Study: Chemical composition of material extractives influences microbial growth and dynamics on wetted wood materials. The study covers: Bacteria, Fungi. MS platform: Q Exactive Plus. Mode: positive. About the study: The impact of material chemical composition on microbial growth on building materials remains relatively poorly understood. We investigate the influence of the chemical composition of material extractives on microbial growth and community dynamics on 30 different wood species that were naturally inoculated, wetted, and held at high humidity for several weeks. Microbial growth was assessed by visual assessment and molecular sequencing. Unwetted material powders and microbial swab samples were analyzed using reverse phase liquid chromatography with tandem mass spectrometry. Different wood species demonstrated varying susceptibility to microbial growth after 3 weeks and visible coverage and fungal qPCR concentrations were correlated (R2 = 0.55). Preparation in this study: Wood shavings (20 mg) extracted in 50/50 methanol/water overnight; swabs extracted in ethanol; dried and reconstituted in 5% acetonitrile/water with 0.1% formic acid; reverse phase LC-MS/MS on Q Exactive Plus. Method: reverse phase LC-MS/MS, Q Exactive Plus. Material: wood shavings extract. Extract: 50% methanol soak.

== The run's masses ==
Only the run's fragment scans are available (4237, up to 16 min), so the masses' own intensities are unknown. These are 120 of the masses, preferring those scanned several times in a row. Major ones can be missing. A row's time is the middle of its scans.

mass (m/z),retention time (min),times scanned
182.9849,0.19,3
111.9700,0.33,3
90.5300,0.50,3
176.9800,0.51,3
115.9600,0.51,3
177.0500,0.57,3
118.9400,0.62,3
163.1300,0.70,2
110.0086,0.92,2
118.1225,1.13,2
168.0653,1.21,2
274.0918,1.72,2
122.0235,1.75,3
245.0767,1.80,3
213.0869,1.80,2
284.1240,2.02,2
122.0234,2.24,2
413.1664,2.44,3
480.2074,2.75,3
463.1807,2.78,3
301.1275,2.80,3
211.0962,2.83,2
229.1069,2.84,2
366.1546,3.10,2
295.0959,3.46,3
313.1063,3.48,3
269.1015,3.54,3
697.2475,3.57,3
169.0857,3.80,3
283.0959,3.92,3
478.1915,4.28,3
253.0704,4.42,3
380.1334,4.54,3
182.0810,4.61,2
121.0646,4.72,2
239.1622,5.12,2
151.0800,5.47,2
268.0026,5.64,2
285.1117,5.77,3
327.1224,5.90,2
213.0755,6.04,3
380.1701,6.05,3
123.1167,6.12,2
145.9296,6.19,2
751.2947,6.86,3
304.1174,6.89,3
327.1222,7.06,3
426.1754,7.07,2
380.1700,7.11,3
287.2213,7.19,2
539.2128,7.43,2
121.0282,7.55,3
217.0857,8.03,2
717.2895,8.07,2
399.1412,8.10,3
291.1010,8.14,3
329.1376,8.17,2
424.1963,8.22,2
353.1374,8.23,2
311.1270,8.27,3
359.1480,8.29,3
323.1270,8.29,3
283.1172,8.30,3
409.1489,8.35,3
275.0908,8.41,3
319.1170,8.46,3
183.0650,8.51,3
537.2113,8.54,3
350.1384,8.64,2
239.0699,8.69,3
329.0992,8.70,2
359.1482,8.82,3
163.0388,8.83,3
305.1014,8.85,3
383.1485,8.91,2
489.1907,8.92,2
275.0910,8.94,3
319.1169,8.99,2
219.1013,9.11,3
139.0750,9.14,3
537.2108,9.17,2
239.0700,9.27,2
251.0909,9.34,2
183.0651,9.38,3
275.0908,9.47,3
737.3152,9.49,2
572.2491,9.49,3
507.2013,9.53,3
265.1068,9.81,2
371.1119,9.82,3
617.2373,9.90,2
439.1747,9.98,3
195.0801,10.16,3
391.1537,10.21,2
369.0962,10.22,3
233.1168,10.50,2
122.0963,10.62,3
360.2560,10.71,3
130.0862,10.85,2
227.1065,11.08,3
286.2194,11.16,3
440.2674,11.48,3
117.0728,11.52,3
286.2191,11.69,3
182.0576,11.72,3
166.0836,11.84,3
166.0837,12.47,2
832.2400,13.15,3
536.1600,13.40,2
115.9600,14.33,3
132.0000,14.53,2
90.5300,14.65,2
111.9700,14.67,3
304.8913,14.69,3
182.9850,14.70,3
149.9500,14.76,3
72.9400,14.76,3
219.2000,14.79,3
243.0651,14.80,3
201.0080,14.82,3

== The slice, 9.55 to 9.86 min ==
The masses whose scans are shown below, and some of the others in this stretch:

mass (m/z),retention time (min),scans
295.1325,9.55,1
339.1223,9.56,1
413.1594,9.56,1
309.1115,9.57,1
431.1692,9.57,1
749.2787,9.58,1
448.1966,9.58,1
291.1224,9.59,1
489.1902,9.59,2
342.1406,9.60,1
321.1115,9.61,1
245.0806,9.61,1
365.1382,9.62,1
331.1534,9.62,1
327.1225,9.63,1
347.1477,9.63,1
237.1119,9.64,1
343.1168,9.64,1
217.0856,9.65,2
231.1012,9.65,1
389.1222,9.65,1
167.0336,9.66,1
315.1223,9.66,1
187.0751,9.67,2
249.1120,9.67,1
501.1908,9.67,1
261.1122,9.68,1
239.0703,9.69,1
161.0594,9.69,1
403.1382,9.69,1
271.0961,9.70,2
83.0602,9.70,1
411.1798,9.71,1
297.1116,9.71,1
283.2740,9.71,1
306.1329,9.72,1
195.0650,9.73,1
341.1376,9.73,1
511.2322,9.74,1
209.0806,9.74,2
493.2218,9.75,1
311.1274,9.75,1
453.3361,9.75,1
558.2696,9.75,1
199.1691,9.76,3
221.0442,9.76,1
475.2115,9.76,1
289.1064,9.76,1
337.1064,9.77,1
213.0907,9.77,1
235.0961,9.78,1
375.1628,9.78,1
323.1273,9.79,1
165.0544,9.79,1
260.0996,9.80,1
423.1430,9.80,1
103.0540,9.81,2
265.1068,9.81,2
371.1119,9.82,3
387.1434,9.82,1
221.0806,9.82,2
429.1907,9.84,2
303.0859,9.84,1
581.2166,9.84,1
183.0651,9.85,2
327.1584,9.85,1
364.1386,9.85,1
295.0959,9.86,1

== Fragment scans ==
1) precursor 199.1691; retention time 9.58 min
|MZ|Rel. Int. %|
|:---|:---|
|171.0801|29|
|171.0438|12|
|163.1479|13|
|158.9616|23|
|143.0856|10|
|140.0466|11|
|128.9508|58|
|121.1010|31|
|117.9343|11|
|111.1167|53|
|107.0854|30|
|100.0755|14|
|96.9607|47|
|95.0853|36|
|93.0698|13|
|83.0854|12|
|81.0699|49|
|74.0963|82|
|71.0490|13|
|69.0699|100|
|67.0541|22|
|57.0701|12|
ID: Fragments: 111.1167 C8H15+, 95.0853 C7H11+, 81.0699 C6H9+, 69.0699 C5H9+. Composition C12H23O2+; not identified further. (p = 0.91)

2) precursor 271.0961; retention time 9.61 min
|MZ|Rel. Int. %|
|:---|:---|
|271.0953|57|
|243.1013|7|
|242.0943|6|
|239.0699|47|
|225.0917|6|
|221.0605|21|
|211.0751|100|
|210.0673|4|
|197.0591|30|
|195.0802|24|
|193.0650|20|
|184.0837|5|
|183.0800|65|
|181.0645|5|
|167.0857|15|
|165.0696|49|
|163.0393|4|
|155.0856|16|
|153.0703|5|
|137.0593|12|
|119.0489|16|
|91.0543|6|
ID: Composition C16H15O4+; not identified further. (p = 1.00)

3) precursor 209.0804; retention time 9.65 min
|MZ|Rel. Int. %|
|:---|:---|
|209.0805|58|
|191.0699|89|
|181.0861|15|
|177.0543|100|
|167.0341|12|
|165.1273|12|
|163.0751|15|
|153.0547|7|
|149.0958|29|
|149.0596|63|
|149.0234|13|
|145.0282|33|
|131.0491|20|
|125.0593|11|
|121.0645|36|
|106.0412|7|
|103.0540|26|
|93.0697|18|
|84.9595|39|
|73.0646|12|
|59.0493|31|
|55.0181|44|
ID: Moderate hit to Sinapaldehyde, COc1cc(C=CC=O)cc(OC)c1O; C11H12O4 as [M+H]+. The formula is firmer than the structure.

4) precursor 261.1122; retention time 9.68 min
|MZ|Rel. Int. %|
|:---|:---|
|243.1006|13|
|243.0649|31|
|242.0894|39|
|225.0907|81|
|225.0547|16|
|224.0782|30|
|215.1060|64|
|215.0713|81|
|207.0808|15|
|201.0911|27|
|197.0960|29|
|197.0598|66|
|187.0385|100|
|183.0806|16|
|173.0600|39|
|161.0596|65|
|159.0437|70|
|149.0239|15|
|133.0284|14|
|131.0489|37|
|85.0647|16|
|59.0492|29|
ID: Assigned ions: 225.0907 C15H13O2+, 215.0713 C13H11O3+, 187.0385 C11H7O3+, 159.0437 C10H7O2+. Composition C15H17O4+; not identified further. (p = 1.00)

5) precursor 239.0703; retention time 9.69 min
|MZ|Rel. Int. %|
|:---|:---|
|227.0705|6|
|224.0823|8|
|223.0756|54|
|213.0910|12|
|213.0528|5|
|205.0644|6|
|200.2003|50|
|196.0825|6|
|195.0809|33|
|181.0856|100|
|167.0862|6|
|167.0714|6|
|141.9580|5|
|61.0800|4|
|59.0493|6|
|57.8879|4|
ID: Losses from the precursor: CO2 to 195.0809. By mass alone: 59.0493 C3H7O+. Formula: undetermined. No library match.

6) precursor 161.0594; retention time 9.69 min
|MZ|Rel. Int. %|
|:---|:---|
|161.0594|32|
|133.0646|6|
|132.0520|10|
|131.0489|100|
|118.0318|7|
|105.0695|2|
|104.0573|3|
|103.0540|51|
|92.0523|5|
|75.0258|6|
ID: Composition C10H9O2+; not identified further. (p = 1.00)

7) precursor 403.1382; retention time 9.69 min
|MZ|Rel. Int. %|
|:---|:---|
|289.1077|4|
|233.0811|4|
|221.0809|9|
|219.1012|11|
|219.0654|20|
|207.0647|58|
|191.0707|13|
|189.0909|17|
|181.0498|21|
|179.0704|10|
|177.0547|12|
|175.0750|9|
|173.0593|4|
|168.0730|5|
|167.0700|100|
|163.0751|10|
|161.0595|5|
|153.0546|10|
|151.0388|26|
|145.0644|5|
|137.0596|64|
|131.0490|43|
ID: Assigned product ions: 167.0700 C9H11O3+, 137.0596 C8H9O2+. Composition C21H23O8+; not identified further. (p = 1.00)

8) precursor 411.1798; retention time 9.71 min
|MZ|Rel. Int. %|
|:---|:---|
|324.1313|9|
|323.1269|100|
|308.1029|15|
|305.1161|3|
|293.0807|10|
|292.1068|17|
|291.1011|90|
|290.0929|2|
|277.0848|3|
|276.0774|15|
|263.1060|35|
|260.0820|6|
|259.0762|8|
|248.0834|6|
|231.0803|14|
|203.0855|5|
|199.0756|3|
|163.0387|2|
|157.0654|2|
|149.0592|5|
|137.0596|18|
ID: Assigned product ions: 323.1269 C20H19O4+, 291.1011 C19H15O3+. Ion C24H27O6+, likely [M+H]+ of C24H26O6; structure open. (p = 0.75)

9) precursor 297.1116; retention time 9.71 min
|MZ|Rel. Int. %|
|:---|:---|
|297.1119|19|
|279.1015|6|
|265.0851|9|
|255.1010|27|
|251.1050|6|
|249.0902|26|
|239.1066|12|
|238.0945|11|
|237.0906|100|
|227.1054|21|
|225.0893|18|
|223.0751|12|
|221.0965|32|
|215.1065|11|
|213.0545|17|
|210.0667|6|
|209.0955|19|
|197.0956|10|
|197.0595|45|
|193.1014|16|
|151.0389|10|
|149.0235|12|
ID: Composition C18H17O4+; not identified further. (p = 0.98)

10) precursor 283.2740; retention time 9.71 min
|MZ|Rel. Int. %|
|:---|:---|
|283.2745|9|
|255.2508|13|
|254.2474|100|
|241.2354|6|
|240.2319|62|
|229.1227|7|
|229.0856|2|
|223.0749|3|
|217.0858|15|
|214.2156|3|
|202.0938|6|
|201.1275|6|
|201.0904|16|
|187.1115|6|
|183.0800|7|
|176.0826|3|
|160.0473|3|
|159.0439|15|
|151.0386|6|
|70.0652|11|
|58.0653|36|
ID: By mass alone: 70.0652 C4H8N+, 58.0653 C3H8N+. Formula candidates: C17H35N2O+ 0.21. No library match.

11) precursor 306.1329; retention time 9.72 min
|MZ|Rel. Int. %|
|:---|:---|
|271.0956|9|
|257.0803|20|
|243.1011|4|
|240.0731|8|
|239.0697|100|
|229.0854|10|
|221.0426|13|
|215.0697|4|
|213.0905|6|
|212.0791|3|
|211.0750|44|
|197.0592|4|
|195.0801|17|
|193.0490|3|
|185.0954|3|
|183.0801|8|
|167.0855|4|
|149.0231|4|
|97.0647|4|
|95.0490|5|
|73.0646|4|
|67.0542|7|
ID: Ion C16H20NO5+, likely [M+NH4]+ of C16H16O5; structure open. (p = 0.93)

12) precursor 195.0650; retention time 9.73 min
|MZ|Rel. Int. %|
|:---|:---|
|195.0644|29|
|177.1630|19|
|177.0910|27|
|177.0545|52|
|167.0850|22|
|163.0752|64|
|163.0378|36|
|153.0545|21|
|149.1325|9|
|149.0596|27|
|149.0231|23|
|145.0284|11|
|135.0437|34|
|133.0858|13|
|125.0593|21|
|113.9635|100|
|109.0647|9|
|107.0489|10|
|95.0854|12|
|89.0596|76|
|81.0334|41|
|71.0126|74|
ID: Losses from the precursor: H2O to 177.0545, CH4O to 163.0378, CH2O2 to 149.0596, C2H4O2 to 135.0437. Assigned product ions: 177.0545 C10H9O3+, 81.0334 C5H5O+, 71.0126 C3H3O2+. Ion C10H11O4+, likely [M+H]+ of C10H10O4; structure open. (p = 0.95)

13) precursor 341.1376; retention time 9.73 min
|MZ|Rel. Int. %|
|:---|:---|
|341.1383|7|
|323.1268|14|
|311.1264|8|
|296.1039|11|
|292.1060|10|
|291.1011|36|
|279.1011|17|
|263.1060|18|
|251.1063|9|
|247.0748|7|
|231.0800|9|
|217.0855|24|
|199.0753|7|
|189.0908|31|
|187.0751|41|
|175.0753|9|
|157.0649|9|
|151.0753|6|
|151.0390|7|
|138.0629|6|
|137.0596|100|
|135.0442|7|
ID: Composition C20H21O5+; not identified further. (p = 1.00)

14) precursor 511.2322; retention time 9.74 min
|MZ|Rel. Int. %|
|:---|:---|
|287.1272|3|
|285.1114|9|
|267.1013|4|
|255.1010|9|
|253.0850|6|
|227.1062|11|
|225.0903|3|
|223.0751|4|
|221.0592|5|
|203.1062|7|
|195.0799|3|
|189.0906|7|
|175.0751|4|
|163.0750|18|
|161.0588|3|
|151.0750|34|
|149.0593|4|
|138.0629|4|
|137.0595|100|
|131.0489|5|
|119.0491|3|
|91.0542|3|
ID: Peaks explained: 285.1114 C17H17O4+, 255.1010 C16H15O3+, 227.1062 C15H15O2+, 163.0750 C10H11O2+, 151.0750 C9H11O2+, 137.0595 C8H9O2+. Ion formula probably C29H35O8+. (p = 0.69)

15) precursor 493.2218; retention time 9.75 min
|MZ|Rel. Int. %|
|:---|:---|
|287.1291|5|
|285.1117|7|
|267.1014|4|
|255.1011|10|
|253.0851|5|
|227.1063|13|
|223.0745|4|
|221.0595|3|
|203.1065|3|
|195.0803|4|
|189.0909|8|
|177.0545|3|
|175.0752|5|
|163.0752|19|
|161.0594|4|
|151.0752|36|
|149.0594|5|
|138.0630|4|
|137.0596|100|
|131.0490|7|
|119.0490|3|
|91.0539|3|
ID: Assigned product ions: 151.0752 C9H11O2+, 137.0596 C8H9O2+. Ion formula probably C29H33O7+. (p = 0.81)

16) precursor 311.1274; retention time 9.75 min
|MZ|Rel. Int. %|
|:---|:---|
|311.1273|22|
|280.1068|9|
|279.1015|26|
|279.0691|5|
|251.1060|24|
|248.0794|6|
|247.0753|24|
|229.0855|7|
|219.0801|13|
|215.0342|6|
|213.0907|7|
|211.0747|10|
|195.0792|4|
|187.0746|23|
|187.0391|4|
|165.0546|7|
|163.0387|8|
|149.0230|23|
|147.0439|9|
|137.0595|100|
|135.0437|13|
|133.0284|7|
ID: Fragments: 279.1015 C18H15O3+, 137.0595 C8H9O2+. Composition C19H19O4+; not identified further. (p = 0.99)

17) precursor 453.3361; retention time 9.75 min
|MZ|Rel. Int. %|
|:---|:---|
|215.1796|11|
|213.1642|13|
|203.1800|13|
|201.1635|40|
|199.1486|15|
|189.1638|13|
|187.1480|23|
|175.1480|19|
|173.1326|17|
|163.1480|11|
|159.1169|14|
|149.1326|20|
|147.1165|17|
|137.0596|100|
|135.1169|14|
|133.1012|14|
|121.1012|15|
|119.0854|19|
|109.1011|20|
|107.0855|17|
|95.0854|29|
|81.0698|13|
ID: By mass alone: 173.1326 C13H17+, 149.1326 C11H17+, 119.0854 C9H11+, 109.1011 C8H13+, 95.0854 C7H11+. Formula candidates: C30H45O3+ 0.82. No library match.

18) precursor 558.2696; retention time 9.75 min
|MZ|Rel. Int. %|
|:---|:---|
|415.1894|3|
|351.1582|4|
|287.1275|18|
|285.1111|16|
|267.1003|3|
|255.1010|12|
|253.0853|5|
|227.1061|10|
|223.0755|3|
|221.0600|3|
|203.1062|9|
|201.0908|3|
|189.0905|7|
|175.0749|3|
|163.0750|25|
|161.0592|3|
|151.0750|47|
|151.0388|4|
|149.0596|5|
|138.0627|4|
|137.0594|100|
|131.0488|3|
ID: Fragments: 287.1275 C17H19O4+, 163.0750 C10H11O2+, 151.0750 C9H11O2+, 137.0594 C8H9O2+. Ion C30H40NO9+, likely [M+NH4]+ of C30H36O9; structure open. (p = 0.97).
Possible structures for C30H36O9 [M+NH4]+ (probability):
COc1cc(CC(CO)C(CO)Cc2cc(OC)c3c(c2)C(CO)C(c2ccc(O)c(OC)c2)O3)ccc1O (21%)
something else (79%)

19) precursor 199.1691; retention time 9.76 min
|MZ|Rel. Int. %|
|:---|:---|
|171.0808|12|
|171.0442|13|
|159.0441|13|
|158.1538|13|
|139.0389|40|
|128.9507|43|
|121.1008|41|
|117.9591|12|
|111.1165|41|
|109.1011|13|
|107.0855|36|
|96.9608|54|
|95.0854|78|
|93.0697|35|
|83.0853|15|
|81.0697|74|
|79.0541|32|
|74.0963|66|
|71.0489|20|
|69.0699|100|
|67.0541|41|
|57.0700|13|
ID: Ion C12H23O2+, likely [M+H]+ of C12H22O2; structure open. (p = 0.91)

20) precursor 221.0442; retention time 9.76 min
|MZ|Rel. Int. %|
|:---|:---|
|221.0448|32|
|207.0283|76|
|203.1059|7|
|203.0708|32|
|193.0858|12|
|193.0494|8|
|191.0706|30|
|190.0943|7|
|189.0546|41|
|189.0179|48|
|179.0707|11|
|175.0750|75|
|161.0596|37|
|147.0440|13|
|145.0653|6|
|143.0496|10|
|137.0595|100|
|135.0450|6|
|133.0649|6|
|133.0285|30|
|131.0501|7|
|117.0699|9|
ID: Losses from the precursor: CH4O to 189.0179, C2H2O3 to 147.0440. Ion formula probably C11H9O5+. (p = 0.88)

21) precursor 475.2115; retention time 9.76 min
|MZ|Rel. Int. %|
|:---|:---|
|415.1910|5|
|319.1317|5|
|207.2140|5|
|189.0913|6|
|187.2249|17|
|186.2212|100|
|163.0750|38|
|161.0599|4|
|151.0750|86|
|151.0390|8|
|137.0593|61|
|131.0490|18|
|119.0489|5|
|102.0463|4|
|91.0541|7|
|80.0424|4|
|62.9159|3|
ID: Ion formula probably C29H31O6+. This ion alone may not settle the call. (p = 0.78)

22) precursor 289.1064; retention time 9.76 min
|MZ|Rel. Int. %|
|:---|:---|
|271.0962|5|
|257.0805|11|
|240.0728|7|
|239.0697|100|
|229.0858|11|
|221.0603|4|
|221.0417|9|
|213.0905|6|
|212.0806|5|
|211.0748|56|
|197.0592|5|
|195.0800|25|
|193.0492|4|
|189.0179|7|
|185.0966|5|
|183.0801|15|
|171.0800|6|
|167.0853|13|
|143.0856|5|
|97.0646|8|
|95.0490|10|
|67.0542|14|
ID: Ion C16H17O5+, likely [M+H]+ of C16H16O5; structure open. (p = 0.94)

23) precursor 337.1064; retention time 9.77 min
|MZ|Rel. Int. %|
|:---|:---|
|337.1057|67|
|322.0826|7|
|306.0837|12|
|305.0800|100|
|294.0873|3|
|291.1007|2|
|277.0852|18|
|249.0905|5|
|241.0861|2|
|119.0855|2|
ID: Fragment formulas: 305.0800 C19H13O4+, 277.0852 C18H13O3+, 249.0905 C17H13O2+. Composition C20H17O5+; not identified further. (p = 1.00).
Possible structures for C20H18O6 [M+H-H2O]+ (probability):
3-Hydroxyterphenyllin, COc1cc(-c2ccc(O)cc2)c(OC)c(O)c1-c1ccc(O)c(O)c1 (17%)
something else (83%)

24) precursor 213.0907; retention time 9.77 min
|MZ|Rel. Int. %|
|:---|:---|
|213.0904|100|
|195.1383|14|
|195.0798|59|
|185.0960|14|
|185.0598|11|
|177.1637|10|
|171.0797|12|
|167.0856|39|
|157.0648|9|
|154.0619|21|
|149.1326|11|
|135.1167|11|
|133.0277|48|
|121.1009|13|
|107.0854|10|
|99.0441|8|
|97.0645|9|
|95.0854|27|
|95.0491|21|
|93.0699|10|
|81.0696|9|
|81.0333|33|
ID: Composition C14H13O2+; not identified further. (p = 0.99)

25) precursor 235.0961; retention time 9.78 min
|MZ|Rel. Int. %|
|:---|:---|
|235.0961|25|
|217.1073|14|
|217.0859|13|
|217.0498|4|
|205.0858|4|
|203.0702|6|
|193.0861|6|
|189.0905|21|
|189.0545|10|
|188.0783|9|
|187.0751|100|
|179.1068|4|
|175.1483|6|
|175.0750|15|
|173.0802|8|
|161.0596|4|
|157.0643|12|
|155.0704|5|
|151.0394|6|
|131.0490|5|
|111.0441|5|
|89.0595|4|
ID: Composition C13H15O4+; not identified further. (p = 0.99)

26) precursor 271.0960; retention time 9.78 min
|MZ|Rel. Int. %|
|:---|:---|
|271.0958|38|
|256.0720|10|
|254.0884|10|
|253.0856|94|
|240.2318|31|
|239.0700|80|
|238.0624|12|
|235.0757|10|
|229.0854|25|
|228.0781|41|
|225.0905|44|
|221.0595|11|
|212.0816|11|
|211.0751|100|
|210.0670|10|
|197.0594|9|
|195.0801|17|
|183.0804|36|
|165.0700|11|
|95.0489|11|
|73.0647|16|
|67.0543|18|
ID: Fragment formulas: 253.0856 C16H13O3+, 239.0700 C15H11O3+, 225.0905 C15H13O2+, 211.0751 C14H11O2+. Composition C16H15O4+; not identified further. (p = 1.00)

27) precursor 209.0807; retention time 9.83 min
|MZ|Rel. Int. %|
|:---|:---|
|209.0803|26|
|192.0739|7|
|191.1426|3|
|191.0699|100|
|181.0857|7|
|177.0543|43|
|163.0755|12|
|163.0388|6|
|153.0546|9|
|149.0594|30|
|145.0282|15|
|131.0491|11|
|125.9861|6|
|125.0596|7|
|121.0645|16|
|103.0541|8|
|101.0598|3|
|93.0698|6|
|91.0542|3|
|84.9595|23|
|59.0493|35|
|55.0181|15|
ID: Composition C11H13O4+; not identified further. (p = 1.00).
Possible structures for C11H12O4 [M+H]+ (probability):
Sinapaldehyde, COc1cc(C=CC=O)cc(OC)c1O (19%)
Methyl ferulate, COC(=O)C=Cc1ccc(O)c(OC)c1 (6%)
something else (75%)

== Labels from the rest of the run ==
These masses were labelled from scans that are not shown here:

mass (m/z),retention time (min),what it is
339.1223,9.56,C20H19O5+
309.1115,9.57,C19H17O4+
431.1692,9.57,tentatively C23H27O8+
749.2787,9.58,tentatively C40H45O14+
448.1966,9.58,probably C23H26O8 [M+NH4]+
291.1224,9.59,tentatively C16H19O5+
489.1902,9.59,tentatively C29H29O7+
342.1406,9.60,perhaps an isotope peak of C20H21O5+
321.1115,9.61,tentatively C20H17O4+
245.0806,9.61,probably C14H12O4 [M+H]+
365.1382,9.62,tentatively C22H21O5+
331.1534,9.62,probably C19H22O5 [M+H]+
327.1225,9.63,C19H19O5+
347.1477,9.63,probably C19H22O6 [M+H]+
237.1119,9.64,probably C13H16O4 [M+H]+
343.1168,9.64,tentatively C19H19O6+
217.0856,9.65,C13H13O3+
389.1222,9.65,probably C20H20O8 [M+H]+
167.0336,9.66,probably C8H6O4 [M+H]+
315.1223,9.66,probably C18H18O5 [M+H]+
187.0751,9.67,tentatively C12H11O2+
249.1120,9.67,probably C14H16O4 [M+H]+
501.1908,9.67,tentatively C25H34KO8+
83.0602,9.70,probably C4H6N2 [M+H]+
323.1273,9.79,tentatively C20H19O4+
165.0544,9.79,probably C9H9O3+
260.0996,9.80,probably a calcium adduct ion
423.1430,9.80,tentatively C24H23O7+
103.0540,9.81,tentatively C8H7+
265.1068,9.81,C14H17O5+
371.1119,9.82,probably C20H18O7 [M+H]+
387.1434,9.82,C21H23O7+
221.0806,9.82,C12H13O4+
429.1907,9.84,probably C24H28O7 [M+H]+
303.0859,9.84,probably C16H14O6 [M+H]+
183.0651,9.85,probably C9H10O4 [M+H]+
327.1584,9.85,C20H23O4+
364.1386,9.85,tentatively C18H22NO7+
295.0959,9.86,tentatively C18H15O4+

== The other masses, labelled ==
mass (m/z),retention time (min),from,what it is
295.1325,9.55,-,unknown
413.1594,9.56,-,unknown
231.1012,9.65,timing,probably [M+H-H2O]+ of the molecule that gives 249.1120 (C14H16O4)
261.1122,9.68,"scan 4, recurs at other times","C15H17O4+ (perhaps background, or a peak's tail)"
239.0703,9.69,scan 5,unknown
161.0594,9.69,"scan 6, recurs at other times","C10H9O2+ (perhaps background, or a peak's tail)"
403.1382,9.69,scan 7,C21H23O8+
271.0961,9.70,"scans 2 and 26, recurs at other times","C16H15O4+ (perhaps background, or a peak's tail)"
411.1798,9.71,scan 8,probably C24H26O6 [M+H]+
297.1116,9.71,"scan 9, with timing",probably [M+H-H2O]+ of the molecule that gives 315.1223 (C18H18O5)
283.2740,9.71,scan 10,unknown
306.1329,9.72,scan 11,probably C16H16O5 [M+NH4]+
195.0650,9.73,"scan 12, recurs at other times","probably C10H10O4 [M+H]+ (perhaps background, or a peak's tail)"
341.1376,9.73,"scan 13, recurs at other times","C20H21O5+ (perhaps background, or a peak's tail)"
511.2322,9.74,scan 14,tentatively C29H35O8+
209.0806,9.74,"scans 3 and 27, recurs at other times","tentatively Sinapaldehyde or an isomer, C11H12O4 [M+H]+ (perhaps background, or a peak's tail)"
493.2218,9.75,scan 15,tentatively C29H33O7+
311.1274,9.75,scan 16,C19H19O4+
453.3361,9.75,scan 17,unknown
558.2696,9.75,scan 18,probably C30H36O9 [M+NH4]+
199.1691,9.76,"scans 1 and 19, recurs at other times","probably C12H22O2 [M+H]+ (perhaps background, or a peak's tail)"
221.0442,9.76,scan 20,tentatively C11H9O5+
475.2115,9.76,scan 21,tentatively C29H31O6+
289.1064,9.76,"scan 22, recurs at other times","probably C16H16O5 [M+H]+ (perhaps background, or a peak's tail)"
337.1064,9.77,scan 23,C20H17O5+
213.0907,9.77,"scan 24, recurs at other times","C14H13O2+ (perhaps background, or a peak's tail)"
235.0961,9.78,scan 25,C13H15O4+
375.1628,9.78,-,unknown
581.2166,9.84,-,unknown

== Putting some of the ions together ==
- At 9.66 min, 2 masses probably come from one molecule, C18H18O5: 315.1223 [M+H]+ and 297.1116 [M+H-H2O]+.
- At 9.67 min, 2 masses probably come from one molecule, C14H16O4: 249.1120 [M+H]+ and 231.1012 [M+H-H2O]+.